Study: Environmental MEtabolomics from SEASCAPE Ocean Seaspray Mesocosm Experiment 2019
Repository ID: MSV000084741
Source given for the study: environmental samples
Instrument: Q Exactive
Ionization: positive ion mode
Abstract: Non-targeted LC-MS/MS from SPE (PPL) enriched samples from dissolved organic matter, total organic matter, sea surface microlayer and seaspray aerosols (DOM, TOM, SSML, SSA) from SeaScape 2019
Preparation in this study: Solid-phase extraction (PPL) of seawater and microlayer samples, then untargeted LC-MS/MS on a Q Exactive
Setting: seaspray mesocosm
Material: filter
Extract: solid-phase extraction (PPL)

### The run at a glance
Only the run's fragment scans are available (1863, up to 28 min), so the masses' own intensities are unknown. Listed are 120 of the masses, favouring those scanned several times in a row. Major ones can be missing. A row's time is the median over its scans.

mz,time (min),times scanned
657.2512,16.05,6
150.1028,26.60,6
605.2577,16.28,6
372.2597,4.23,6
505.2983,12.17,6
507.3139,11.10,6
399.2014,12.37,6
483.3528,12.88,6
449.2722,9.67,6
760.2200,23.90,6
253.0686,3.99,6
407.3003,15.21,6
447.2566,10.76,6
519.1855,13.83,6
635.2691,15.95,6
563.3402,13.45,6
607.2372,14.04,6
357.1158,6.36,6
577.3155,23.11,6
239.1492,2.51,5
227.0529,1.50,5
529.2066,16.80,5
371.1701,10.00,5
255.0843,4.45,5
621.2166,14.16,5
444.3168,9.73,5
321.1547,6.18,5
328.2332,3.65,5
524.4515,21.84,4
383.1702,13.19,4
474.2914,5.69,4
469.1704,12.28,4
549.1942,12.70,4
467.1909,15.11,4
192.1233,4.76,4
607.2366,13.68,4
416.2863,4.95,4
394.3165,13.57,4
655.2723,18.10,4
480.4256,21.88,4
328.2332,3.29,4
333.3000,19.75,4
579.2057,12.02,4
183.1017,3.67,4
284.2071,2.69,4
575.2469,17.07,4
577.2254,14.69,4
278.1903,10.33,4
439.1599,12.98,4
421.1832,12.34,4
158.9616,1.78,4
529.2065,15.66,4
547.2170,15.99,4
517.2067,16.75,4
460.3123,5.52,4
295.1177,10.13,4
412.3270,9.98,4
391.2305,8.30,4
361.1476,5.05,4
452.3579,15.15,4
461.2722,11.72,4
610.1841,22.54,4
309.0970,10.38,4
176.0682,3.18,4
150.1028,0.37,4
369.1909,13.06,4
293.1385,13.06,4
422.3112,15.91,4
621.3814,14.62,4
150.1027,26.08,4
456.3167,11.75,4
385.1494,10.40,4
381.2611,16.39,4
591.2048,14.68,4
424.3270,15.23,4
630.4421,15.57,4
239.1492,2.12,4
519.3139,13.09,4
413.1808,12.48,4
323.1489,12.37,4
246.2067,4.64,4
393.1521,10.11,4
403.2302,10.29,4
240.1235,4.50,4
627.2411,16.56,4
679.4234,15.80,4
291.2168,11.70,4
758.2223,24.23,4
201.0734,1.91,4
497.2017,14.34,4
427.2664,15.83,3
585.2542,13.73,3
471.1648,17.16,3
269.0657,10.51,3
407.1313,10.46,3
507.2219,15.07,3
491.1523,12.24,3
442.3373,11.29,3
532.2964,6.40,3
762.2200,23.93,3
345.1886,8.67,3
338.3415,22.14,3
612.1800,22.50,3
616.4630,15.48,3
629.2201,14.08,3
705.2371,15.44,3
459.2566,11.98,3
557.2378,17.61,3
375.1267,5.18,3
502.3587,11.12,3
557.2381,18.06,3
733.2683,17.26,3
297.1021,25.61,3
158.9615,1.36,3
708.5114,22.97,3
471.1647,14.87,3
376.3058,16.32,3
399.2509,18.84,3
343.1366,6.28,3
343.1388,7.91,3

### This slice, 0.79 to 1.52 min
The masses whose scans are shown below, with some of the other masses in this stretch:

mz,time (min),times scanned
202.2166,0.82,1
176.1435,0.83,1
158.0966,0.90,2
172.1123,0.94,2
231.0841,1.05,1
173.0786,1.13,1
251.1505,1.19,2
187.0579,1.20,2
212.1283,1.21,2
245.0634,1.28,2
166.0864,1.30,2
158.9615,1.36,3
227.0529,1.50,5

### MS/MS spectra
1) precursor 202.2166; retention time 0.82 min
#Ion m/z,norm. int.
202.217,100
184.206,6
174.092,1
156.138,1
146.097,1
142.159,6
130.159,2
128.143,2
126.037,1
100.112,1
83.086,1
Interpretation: C12H28NO+; most likely C12H27NO as [M+H]+. No structure assigned.
Peaks: 83.086: C6H11+ | 100.112: C6H14N+ | 128.143: C8H18N+ (loss of C4H10O) | 130.159: C8H20N+ (loss of C4H8O) | 142.159: C9H20N+ (loss of C3H8O) | 184.206: C12H26N+ (loss of H2O) | 202.217: precursor
Possible structures for C12H27NO [M+H]+ (probability): 1-(dibutylamino)butan-2-ol, CCCCN(CCCC)CC(O)CC, p=32% | other, p=68%

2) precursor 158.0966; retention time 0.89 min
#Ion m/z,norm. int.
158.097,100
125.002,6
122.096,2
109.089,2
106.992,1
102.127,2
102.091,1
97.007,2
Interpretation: Formula: undetermined. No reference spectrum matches.

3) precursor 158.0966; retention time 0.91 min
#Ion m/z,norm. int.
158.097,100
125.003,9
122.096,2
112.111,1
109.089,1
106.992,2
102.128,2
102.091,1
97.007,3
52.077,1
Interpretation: Formula: undetermined. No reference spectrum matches.

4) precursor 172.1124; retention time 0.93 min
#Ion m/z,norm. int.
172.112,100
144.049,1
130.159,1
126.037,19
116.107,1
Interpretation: Ion formula probably C12H14N+. A better scan would help confirm this.

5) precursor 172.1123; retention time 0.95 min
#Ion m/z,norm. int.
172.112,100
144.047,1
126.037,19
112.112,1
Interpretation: Ion formula probably C12H14N+. A better scan would help confirm this.

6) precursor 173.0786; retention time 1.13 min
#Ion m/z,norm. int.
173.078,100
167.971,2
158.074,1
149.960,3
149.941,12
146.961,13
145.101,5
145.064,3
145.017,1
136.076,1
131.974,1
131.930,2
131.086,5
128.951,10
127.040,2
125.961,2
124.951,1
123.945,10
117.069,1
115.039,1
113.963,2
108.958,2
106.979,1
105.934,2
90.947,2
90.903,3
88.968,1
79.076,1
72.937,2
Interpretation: Likely inorganic or metal-containing ion.

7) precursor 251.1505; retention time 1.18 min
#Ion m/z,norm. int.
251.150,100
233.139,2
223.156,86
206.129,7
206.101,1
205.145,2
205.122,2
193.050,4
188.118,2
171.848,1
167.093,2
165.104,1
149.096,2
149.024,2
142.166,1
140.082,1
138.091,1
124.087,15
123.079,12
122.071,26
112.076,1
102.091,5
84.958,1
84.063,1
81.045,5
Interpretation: C12H19N4O2+; most likely C12H18N4O2 as [M+H]+. No structure assigned.
Peaks: 81.045: C4H5N2+ | 102.091: C5H12NO+ | 122.071: C6H8N3+ | 123.079: C6H9N3+• | 124.087: C6H10N3+ | 206.129: C11H16N3O+ (loss of CH3NO) | 223.156: C11H19N4O+ (loss of CO) | 251.150: precursor
Possible structures for C12H18N4O2 [M+H]+ (probability): CC(=CCCO)N(C=O)Cc1cnc(C)nc1N, p=30% | CCC(=O)C(C)N(C=O)Cc1cnc(C)nc1N (in silico), p=6% | other, p=64%

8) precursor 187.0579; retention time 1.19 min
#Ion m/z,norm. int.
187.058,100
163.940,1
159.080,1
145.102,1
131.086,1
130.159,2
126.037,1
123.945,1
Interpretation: Likely inorganic or metal-containing ion. A better scan would help confirm this.

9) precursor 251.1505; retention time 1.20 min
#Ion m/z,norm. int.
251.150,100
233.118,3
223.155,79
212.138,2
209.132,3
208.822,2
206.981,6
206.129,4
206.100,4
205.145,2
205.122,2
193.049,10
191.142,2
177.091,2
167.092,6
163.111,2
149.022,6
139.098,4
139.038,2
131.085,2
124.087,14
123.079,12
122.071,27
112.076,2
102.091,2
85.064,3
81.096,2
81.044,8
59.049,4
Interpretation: C12H19N4O2+; most likely C12H18N4O2 as [M+H]+. No structure assigned. A better scan would help confirm this.
Peaks: 59.049: C3H7O+ | 81.044: C4H5N2+ | 122.071: C6H8N3+ | 123.079: C6H9N3+• | 124.087: C6H10N3+ | 139.098: C6H11N4+ | 167.092: C7H11N4O+ (loss of C5H8O) | 206.129: C11H16N3O+ (loss of CH3NO) | 223.155: C11H19N4O+ (loss of CO) | 251.150: precursor
Possible structures for C12H18N4O2 [M+H]+ (probability): CC(=CCCO)N(C=O)Cc1cnc(C)nc1N, p=24% | CCC(=O)C(C)N(C=O)Cc1cnc(C)nc1N (in silico), p=5% | other, p=71%

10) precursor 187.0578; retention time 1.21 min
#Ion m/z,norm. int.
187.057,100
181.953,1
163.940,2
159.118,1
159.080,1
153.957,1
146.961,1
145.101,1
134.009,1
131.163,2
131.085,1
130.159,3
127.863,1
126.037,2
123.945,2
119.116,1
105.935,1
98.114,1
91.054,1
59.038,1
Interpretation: Likely inorganic or metal-containing ion. A better scan would help confirm this.

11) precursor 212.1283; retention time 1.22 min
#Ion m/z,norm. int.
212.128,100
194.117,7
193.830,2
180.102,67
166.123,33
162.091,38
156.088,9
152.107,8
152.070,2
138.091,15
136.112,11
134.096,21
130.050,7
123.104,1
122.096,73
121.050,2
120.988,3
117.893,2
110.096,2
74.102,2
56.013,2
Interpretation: C11H18NO3+; most likely C11H17NO3 as [M+H]+. No structure assigned.
Peaks: 122.096: C8H12N+ (loss of C3H6O3) | 130.050: C5H8NO3+ (loss of C6H10) | 134.096: C9H12N+ (loss of C2H6O3) | 136.112: C9H14N+ (loss of C2H4O3) | 138.091: C8H12NO+ (loss of C3H6O2) | 152.107: C9H14NO+ (loss of C2H4O2) | 162.091: C10H12NO+ | 166.123: C10H16NO+ (loss of CH2O2) | 180.102: C10H14NO2+ (loss of CH4O) | 194.117: C11H16NO2+ (loss of H2O) | 212.128: precursor

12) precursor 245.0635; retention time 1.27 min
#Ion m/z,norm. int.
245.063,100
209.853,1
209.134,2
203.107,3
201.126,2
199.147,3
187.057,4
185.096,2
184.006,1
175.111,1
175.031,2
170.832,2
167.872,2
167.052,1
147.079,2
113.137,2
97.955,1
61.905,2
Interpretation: Ion formula probably C8H14NaO7+. This ion alone may not settle the call.

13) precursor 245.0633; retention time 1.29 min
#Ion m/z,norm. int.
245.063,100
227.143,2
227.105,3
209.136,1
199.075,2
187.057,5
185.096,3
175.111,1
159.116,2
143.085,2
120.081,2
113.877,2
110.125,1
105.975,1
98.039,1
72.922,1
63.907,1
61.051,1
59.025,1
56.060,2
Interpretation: Formula: undetermined. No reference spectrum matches.

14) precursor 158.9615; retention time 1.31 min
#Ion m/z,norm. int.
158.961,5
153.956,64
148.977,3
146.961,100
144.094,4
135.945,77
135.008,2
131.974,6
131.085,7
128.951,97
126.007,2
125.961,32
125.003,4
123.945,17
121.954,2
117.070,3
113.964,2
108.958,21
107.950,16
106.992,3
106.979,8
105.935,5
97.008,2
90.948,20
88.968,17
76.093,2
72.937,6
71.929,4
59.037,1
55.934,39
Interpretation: Likely salt cluster ion.

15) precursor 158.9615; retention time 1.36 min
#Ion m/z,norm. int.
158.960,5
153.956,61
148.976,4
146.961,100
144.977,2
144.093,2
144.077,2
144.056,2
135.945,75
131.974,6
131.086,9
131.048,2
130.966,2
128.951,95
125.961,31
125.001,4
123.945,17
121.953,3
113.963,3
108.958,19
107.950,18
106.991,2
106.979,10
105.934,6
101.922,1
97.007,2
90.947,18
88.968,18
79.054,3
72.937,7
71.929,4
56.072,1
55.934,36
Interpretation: Likely salt cluster ion.

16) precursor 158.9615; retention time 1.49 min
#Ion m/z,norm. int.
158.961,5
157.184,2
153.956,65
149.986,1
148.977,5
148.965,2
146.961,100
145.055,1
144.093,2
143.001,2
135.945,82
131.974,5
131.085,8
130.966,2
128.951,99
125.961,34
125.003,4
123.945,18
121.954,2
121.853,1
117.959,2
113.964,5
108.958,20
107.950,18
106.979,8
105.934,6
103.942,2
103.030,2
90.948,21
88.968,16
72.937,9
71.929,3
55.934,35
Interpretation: Likely salt cluster ion.

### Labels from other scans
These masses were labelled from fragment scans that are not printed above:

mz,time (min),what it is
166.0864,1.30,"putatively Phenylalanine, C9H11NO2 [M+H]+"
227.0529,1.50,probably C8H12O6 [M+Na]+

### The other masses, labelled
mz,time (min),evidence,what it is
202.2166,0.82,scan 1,probably C12H27NO [M+H]+
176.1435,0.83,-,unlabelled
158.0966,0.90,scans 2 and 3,unlabelled
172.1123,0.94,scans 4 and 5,tentatively C12H14N+
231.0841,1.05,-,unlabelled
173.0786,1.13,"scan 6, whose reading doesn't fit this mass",unlabelled
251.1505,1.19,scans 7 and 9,probably C12H18N4O2 [M+H]+
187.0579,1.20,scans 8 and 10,probably an inorganic or metal-containing ion
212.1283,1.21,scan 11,probably C11H17NO3 [M+H]+
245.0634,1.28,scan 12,tentatively C8H14NaO7+
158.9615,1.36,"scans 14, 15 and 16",probably a salt cluster ion